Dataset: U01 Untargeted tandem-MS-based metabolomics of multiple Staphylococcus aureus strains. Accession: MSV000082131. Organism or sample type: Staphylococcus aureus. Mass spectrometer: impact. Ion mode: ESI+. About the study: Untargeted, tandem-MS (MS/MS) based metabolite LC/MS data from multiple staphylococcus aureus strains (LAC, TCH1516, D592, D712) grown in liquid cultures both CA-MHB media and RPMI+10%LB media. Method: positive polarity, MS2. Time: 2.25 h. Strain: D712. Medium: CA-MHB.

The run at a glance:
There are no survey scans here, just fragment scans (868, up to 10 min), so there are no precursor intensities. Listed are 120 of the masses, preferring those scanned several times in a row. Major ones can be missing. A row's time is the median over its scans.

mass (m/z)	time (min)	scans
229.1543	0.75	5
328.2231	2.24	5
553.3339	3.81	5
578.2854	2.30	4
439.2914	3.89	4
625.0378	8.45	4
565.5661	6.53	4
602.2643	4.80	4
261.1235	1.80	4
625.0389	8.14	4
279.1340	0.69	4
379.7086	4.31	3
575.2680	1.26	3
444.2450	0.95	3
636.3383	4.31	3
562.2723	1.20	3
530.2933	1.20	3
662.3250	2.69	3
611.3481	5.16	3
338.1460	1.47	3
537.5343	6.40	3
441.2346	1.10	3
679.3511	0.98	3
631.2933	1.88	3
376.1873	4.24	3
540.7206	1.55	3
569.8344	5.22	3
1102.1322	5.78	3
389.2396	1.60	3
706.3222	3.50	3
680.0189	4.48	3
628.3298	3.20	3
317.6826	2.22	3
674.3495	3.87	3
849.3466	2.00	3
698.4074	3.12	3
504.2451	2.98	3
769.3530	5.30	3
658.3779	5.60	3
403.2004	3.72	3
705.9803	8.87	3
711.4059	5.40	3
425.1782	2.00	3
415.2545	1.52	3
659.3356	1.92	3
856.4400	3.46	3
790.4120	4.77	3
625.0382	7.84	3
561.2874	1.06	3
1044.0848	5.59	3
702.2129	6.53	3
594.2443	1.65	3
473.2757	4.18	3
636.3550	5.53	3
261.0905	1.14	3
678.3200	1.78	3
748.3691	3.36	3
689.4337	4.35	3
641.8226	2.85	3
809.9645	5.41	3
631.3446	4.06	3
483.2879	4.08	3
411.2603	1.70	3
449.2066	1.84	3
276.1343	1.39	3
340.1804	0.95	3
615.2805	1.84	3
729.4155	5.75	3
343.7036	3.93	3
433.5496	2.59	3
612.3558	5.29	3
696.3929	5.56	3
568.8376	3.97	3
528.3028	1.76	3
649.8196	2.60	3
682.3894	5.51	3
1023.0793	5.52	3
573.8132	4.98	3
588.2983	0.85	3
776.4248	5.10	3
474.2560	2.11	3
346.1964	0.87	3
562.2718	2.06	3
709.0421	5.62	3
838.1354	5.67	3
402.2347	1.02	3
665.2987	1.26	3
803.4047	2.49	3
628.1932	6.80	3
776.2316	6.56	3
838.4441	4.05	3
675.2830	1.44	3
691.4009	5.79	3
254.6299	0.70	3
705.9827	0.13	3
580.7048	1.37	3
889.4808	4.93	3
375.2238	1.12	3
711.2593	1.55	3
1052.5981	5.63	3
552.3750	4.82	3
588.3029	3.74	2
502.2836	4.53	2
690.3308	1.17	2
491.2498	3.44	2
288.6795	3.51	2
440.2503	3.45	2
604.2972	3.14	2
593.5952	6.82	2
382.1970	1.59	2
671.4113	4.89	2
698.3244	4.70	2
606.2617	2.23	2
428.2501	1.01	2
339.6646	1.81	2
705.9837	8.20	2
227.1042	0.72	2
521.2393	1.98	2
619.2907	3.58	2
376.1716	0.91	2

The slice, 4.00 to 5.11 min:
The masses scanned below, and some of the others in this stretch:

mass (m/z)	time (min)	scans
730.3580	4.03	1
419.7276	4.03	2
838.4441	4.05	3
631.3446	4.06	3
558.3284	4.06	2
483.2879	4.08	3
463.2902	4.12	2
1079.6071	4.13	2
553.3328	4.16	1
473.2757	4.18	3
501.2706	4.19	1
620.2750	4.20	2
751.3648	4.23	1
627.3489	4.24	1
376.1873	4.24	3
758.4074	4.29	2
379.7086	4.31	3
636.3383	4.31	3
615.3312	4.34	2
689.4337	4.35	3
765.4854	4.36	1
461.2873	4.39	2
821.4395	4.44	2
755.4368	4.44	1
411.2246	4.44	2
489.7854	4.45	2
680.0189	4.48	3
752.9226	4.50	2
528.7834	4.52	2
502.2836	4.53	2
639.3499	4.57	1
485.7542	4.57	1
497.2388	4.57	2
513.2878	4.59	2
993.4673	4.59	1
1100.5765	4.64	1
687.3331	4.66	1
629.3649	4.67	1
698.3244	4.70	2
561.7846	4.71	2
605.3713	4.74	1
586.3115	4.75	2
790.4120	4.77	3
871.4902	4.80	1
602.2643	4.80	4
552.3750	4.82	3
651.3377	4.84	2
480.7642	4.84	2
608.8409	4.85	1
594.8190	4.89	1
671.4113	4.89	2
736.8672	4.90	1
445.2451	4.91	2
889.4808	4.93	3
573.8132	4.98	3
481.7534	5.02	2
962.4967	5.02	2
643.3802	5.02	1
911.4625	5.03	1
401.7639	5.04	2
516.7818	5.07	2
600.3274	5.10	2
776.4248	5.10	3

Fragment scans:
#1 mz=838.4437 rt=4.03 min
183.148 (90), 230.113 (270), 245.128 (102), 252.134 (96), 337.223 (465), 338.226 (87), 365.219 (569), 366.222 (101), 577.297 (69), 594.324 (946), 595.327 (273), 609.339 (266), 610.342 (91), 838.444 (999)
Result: [M+H]+ of C41H59N9O10; a weak lead is CCC(C)C(NC(=O)C1CCCN1C(=O)CNC(=O)C1CCCN1C(=O)C(Cc1ccccc1)NC(=O)C1CCCN1)C(=O)N1CCCC1C(=O)NC(CC(N)=O)C(=O)O or something close to it. Estimated probability 0.52. Likely class: Peptidomimetics.

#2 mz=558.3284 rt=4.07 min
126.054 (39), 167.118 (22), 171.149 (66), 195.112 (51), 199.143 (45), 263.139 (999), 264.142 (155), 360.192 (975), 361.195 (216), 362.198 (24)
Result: Likely CC(C)C(N)C(=O)NC(C(=O)N1CCCC1C(=O)N1CCCC1C(=O)NC(Cc1ccccc1)C(=O)O)C(C)C or a close isomer (C29H43N5O6, [M+H]+). Estimated probability 0.79. Likely class: Polypeptides.

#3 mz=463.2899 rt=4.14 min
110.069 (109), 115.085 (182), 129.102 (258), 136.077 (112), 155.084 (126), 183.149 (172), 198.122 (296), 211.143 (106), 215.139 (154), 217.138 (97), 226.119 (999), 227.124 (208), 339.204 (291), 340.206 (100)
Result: Best ion formula, uncertain: C24H39N4O5+. The call may need more than this one scan. Estimated probability 0.68.

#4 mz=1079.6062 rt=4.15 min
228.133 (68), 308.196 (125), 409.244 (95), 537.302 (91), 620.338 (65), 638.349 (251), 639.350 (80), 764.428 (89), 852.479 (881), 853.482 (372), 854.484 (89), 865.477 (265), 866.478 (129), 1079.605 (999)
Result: Likely formula C49H82N12O15 ([M+H]+, ion C49H83N12O15+). This scan alone may not settle the call. Estimated probability 0.90.
Ranked candidates for C49H82N12O15 [M+H]+:
- CCC(C)C(NC(=O)C(N)CC(N)=O)C(=O)N1CCCC1C(=O)N1CCCC1C(=O)NC(CC(C)C)C(=O)NC(C(=O)NC(CCC(N)=O)C(=O)NC(C(=O)N1CCCC1C(=O)NC(C(=O)O)C(C)C)C(C)O)C(C)O, p=0.28
- other, p=0.72

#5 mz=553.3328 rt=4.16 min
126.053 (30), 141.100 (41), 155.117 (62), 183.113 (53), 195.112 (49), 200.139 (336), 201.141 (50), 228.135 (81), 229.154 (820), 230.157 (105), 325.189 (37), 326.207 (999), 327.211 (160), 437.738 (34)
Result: [M+H]+ of C26H44N6O7; a weak lead is CCC(C)C(NC(=O)C(N)CC(N)=O)C(=O)N1CCCC1C(=O)N1CCCC1C(=O)NC(CC(C)C)C(=O)O or something close to it. Estimated probability 0.53. Likely class: Polypeptides.

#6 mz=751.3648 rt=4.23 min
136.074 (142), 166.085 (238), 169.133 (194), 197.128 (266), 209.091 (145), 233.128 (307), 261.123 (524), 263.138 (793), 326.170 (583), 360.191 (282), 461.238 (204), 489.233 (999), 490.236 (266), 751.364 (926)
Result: Likely CC(C)C(NC(=O)C1CCCN1C(=O)C(N)Cc1ccc(O)cc1)C(=O)NC(CCC(=O)O)C(=O)N1CCCC1C(=O)NC(Cc1ccccc1)C(=O)O or a close isomer (C38H50N6O10, [M+H]+). Estimated probability 0.78. Likely class: Carboxylic acids and derivatives.

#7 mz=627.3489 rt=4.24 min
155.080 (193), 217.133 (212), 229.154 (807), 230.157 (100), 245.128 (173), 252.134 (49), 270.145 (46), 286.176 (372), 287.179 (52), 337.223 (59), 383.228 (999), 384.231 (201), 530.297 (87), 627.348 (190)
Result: Likely Isoleucine, L-prolyl-phenylalanyl-prolylglycyl-prolyl-, CCC(C)C(NC(=O)C1CCCN1C(=O)CNC(=O)C1CCCN1C(=O)C(Cc1ccccc1)NC(=O)C1CCCN1)C(=O)O or a close isomer (C32H46N6O7, [M+H]+). Estimated probability 0.71. Likely class: Polypeptides.

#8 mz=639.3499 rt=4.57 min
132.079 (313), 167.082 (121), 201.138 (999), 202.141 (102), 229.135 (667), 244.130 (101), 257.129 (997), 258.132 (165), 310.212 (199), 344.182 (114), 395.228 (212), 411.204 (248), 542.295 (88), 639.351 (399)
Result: Likely formula C33H46N6O7 ([M+H]+, ion C33H47N6O7+). Estimated probability 0.80.

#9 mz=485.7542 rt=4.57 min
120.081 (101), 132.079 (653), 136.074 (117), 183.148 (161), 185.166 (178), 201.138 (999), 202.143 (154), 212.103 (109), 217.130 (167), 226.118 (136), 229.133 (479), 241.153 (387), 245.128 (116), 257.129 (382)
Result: Low-mass fragments fit 120.081 C8H10N+.

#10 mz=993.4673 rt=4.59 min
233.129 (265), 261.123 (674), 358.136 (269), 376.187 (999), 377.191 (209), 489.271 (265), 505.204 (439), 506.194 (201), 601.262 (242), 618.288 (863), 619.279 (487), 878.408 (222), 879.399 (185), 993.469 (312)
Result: Likely formula C47H64N10O14 ([M+H]+, ion C47H65N10O14+). Estimated probability 0.80.

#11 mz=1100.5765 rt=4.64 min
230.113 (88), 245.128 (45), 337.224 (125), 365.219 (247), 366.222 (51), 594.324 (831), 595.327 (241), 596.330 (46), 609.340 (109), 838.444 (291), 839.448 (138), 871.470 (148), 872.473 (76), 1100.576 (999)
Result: Ion formula C55H78N11O13+; adduct and structure open. Estimated probability 0.98. Likely class: Carboxylic acids and derivatives.

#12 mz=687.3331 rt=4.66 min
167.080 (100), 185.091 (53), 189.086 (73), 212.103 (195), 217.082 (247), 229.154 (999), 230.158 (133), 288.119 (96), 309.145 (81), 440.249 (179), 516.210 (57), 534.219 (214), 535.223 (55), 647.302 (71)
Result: No annotation.

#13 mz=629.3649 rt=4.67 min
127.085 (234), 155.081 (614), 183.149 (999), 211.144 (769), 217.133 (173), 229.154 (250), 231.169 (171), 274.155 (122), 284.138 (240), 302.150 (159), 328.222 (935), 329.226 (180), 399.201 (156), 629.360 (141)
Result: [M+H]+ of C32H48N6O7; a weak lead is CCC(C)C(NC(=O)C1CCCN1C(=O)C(Cc1ccccc1)NC(=O)C1CCCN1C(=O)CN)C(=O)NC(C(=O)O)C(C)C or something close to it. Estimated probability 0.52.
Ranked candidates for C32H48N6O7 [M+H]+:
- CCC(C)C(NC(=O)C1CCCN1C(=O)C(Cc1ccccc1)NC(=O)C1CCCN1C(=O)CN)C(=O)NC(C(=O)O)C(C)C, p=0.42
- CC(C)CC(NC(=O)C1CCCN1C(=O)C(Cc1ccccc1)NC(=O)C1CCCN1C(=O)CN)C(=O)NC(C(=O)O)C(C)C (in silico), p=0.07
- other, p=0.51

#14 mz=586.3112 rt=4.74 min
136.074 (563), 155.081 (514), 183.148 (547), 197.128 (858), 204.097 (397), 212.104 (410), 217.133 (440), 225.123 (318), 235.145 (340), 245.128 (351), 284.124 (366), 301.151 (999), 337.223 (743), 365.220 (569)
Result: Best ion formula, uncertain: C26H44N5O10+. The call may need more than this one scan. Estimated probability 0.55.

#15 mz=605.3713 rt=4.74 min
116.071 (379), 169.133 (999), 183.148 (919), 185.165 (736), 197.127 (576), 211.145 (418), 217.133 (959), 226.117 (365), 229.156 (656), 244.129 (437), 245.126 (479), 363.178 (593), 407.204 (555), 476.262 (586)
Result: Low-mass fragments fit 116.071 C5H10NO2+.

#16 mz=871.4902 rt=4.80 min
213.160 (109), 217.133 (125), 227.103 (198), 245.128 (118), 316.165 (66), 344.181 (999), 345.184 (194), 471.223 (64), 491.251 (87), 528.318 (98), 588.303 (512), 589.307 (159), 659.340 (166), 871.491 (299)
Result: Likely formula C43H66N8O11 ([M+H]+, ion C43H67N8O11+). Estimated probability 0.76.

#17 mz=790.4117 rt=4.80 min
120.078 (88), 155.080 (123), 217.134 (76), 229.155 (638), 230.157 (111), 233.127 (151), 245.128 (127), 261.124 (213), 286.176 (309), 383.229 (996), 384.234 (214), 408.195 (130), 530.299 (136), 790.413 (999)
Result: Likely CCC(C)C(NC(=O)C1CCCN1C(=O)CNC(=O)C1CCCN1C(=O)C(Cc1ccccc1)NC(=O)C1CCCN1C(=O)C(N)Cc1ccc(O)cc1)C(=O)O or a close isomer (C41H55N7O9, [M+H]+). Estimated probability 0.71.

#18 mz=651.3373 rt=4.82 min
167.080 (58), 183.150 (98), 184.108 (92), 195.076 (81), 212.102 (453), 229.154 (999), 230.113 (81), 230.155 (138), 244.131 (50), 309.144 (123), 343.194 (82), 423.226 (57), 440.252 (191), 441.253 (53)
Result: Likely formula C30H46N6O10 ([M+H]+, ion C30H47N6O10+). This scan alone may not settle the call. Estimated probability 0.84.

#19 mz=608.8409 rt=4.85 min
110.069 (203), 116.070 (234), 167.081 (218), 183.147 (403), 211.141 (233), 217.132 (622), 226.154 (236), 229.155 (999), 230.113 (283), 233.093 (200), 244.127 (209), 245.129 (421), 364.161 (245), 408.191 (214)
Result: Low-mass fragments fit 116.070 C5H10NO2+.

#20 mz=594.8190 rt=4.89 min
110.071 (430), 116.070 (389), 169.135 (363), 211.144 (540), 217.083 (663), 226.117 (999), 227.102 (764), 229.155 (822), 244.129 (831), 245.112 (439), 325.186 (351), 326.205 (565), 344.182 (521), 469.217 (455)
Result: Low-mass fragments fit 116.070 C5H10NO2+.

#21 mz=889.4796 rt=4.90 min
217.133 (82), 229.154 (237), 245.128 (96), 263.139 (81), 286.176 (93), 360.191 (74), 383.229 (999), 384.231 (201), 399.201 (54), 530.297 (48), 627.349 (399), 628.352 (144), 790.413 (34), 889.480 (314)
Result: [M+H]+ of C46H64N8O10; a weak lead is CCC(C)C(NC(=O)C1CCCN1C(=O)CNC(=O)C1CCCN1C(=O)C(Cc1ccccc1)NC(=O)C1CCCN1C(=O)C(Cc1ccc(O)cc1)NC(=O)C(N)C(C)C)C(=O)O or something close to it. Estimated probability 0.51. Likely class: Carboxylic acids and derivatives.
Ranked candidates for C46H64N8O10 [M+H]+:
- CCC(C)C(NC(=O)C1CCCN1C(=O)CNC(=O)C1CCCN1C(=O)C(Cc1ccccc1)NC(=O)C1CCCN1C(=O)C(Cc1ccc(O)cc1)NC(=O)C(N)C(C)C)C(=O)O, p=0.38
- other, p=0.62

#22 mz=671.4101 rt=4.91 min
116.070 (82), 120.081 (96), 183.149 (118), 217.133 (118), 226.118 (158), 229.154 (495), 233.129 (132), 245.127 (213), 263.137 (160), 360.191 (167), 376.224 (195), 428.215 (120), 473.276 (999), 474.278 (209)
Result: [M+H]+ of C35H54N6O7; a weak lead is CC(C)CC(NC(=O)C(Cc1ccccc1)NC(=O)C1CCCN1C(=O)C1CCCN1C(=O)C(NC(=O)C(N)C(C)C)C(C)C)C(=O)O or something close to it. Estimated probability 0.50.
Ranked candidates for C35H54N6O7 [M+H]+:
- CC(C)CC(NC(=O)C(Cc1ccccc1)NC(=O)C1CCCN1C(=O)C1CCCN1C(=O)C(NC(=O)C(N)C(C)C)C(C)C)C(=O)O, p=0.13
- CC(C)CC(NC(=O)C1CCCN1C(=O)C(Cc1ccccc1)NC(=O)C1CCCN1C(=O)C(NC(=O)C(N)C(C)C)C(C)C)C(=O)O (in silico), p=0.05
- other, p=0.82

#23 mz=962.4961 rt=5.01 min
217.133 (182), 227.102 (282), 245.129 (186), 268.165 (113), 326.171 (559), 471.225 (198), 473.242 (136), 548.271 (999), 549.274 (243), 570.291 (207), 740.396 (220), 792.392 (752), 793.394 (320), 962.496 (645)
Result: Likely formula C48H67N9O12 ([M+H]+, ion C48H68N9O12+). Estimated probability 0.85. Likely class: Carboxylic acids and derivatives.
Ranked candidates for C48H67N9O12 [M+H]+:
- CC(NC(=O)C(N)C(C)C)C(=O)N1CCCC1C(=O)NC(Cc1ccccc1)C(=O)N1CCCC1C(=O)NC(CCC(=O)O)C(=O)NC(C(=O)NC(Cc1ccccc1)C(=O)NCC(=O)O)C(C)C (in silico), p=0.14
- other, p=0.86

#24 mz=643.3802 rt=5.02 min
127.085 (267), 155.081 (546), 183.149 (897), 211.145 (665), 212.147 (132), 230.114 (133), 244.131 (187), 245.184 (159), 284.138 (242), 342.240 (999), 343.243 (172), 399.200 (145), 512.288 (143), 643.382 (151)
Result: Likely formula C33H50N6O7 ([M+H]+, ion C33H51N6O7+). Estimated probability 0.84. Likely class: Polypeptides.
Ranked candidates for C33H50N6O7 [M+H]+:
- CCC(C)C(NC(=O)C(NC(=O)C1CCCN1C(=O)C(Cc1ccccc1)NC(=O)C1CCCN1C(=O)CN)C(C)CC)C(=O)O, p=0.09
- CCC(C)C(NC(=O)C1CCCN1C(=O)C(Cc1ccccc1)NC(=O)C1CCCN1C(=O)CN)C(=O)NC(CC(C)C)C(=O)O, p=0.03
- other, p=0.88

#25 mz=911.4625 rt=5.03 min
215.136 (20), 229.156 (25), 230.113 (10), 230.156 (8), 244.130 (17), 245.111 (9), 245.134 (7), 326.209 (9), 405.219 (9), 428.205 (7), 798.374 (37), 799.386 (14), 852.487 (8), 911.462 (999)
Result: Likely formula C46H64N8O10 ([M+Na]+, ion C46H64N8NaO10+). Another ion of the same compound would help confirm this. Estimated probability 0.80.

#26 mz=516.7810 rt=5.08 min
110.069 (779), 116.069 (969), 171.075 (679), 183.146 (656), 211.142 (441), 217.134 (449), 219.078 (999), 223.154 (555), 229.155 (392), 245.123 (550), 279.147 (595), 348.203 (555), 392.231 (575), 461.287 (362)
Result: Low-mass fragments fit 116.069 C5H10NO2+.

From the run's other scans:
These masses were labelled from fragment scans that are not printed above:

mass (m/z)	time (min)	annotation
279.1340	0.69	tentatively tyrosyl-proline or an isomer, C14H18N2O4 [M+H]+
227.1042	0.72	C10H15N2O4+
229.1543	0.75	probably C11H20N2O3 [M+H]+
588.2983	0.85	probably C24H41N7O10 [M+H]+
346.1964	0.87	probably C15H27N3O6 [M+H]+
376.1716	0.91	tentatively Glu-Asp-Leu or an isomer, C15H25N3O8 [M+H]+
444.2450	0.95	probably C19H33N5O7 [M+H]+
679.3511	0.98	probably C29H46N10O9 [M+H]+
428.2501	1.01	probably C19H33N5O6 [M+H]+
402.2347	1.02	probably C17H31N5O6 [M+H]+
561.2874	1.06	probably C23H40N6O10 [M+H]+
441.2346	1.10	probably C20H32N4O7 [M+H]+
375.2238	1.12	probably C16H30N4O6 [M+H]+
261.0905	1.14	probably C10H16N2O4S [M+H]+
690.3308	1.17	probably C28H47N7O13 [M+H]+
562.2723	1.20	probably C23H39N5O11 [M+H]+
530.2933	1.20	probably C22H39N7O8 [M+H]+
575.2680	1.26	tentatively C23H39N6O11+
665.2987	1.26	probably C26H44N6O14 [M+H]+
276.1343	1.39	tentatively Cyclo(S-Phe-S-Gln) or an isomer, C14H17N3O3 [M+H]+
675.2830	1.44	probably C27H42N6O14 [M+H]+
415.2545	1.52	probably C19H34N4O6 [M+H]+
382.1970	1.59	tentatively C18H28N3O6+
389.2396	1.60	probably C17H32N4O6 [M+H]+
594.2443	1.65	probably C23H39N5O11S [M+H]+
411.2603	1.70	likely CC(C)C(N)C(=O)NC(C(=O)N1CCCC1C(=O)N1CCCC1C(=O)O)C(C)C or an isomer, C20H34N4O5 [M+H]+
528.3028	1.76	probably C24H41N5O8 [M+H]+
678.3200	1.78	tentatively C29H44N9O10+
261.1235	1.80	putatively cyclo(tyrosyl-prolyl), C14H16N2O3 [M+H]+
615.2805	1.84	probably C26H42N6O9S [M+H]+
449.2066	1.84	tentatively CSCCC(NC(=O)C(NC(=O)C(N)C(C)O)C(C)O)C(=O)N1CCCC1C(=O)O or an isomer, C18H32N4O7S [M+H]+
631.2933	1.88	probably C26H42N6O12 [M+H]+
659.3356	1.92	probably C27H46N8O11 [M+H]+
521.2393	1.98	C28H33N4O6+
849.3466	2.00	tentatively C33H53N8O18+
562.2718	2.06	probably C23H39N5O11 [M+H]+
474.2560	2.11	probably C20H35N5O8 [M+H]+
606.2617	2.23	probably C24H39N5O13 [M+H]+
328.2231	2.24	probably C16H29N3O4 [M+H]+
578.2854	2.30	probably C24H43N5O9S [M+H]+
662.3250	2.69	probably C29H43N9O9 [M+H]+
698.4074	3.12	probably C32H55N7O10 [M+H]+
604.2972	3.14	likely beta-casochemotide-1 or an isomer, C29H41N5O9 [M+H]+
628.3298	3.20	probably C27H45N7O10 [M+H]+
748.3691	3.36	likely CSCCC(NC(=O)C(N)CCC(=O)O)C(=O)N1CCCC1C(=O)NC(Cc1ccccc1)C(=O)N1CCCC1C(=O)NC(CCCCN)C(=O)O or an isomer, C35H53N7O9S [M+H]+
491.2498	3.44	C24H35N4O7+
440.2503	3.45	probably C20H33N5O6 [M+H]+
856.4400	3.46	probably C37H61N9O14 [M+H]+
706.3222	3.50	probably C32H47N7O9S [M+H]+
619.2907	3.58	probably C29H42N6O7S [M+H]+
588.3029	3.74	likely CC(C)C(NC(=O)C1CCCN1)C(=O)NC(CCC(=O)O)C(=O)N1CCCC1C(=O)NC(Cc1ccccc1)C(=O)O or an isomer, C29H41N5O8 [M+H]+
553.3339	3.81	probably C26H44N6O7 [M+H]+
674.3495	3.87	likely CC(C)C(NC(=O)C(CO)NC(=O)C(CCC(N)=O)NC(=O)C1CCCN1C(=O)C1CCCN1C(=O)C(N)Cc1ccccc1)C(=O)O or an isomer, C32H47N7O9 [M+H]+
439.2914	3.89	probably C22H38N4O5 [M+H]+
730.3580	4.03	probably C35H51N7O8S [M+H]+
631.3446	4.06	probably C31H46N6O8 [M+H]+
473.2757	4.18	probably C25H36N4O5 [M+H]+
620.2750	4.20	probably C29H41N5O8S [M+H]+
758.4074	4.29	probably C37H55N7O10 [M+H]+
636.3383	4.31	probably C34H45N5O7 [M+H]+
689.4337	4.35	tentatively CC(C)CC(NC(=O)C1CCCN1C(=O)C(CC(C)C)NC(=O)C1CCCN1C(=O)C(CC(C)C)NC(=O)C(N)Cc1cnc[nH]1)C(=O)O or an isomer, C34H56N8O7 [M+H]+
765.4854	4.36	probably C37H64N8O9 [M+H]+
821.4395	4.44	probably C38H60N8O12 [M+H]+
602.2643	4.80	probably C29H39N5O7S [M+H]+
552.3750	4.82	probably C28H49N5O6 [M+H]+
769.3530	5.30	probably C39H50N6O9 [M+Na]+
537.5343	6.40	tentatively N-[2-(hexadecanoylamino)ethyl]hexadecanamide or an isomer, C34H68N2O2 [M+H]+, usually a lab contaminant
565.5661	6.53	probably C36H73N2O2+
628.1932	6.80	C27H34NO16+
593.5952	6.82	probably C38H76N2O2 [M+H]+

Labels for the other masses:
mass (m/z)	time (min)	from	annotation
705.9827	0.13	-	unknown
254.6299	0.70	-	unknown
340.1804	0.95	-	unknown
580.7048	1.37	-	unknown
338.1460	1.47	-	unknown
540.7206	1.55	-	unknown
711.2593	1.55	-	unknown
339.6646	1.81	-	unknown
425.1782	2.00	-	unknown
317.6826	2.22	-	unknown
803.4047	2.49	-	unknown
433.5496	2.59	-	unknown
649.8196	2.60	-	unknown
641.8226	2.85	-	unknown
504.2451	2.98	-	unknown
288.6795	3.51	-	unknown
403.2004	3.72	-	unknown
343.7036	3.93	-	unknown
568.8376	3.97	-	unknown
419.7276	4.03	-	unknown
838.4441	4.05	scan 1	tentatively CCC(C)C(NC(=O)C1CCCN1C(=O)CNC(=O)C1CCCN1C(=O)C(Cc1ccccc1)NC(=O)C1CCCN1)C(=O)N1CCCC1C(=O)NC(CC(N)=O)C(=O)O or an isomer, C41H59N9O10 [M+H]+
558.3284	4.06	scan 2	likely CC(C)C(N)C(=O)NC(C(=O)N1CCCC1C(=O)N1CCCC1C(=O)NC(Cc1ccccc1)C(=O)O)C(C)C or an isomer, C29H43N5O6 [M+H]+
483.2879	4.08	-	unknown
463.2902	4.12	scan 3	tentatively C24H39N4O5+
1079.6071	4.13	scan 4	probably C49H82N12O15 [M+H]+
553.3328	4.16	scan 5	tentatively CCC(C)C(NC(=O)C(N)CC(N)=O)C(=O)N1CCCC1C(=O)N1CCCC1C(=O)NC(CC(C)C)C(=O)O or an isomer, C26H44N6O7 [M+H]+
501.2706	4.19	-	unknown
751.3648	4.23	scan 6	likely CC(C)C(NC(=O)C1CCCN1C(=O)C(N)Cc1ccc(O)cc1)C(=O)NC(CCC(=O)O)C(=O)N1CCCC1C(=O)NC(Cc1ccccc1)C(=O)O or an isomer, C38H50N6O10 [M+H]+
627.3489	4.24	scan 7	likely Isoleucine, L-prolyl-phenylalanyl-prolylglycyl-prolyl- or an isomer, C32H46N6O7 [M+H]+
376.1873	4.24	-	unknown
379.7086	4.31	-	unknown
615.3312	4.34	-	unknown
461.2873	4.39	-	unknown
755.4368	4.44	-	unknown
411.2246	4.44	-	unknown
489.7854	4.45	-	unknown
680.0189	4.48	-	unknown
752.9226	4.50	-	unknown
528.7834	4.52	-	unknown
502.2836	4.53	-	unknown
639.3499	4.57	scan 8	probably C33H46N6O7 [M+H]+
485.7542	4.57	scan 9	unknown
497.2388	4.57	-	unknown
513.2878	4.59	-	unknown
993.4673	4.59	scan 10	probably C47H64N10O14 [M+H]+
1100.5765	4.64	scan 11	C55H78N11O13+
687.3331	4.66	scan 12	unknown
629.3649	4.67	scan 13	tentatively CCC(C)C(NC(=O)C1CCCN1C(=O)C(Cc1ccccc1)NC(=O)C1CCCN1C(=O)CN)C(=O)NC(C(=O)O)C(C)C or an isomer, C32H48N6O7 [M+H]+
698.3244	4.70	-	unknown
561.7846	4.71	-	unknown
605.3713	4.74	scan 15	unknown
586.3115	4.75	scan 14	tentatively C26H44N5O10+
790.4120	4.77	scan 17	likely CCC(C)C(NC(=O)C1CCCN1C(=O)CNC(=O)C1CCCN1C(=O)C(Cc1ccccc1)NC(=O)C1CCCN1C(=O)C(N)Cc1ccc(O)cc1)C(=O)O or an isomer, C41H55N7O9 [M+H]+
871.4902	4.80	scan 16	probably C43H66N8O11 [M+H]+
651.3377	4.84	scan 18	probably C30H46N6O10 [M+H]+
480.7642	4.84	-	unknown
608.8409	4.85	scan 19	unknown
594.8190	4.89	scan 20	unknown
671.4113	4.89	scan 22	tentatively CC(C)CC(NC(=O)C(Cc1ccccc1)NC(=O)C1CCCN1C(=O)C1CCCN1C(=O)C(NC(=O)C(N)C(C)C)C(C)C)C(=O)O or an isomer, C35H54N6O7 [M+H]+
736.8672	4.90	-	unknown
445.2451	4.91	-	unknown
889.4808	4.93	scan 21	tentatively CCC(C)C(NC(=O)C1CCCN1C(=O)CNC(=O)C1CCCN1C(=O)C(Cc1ccccc1)NC(=O)C1CCCN1C(=O)C(Cc1ccc(O)cc1)NC(=O)C(N)C(C)C)C(=O)O or an isomer, C46H64N8O10 [M+H]+
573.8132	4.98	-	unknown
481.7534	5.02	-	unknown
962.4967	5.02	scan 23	probably C48H67N9O12 [M+H]+
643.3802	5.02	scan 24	probably C33H50N6O7 [M+H]+
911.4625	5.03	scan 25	probably C46H64N8O10 [M+Na]+
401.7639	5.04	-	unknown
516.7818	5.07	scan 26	unknown
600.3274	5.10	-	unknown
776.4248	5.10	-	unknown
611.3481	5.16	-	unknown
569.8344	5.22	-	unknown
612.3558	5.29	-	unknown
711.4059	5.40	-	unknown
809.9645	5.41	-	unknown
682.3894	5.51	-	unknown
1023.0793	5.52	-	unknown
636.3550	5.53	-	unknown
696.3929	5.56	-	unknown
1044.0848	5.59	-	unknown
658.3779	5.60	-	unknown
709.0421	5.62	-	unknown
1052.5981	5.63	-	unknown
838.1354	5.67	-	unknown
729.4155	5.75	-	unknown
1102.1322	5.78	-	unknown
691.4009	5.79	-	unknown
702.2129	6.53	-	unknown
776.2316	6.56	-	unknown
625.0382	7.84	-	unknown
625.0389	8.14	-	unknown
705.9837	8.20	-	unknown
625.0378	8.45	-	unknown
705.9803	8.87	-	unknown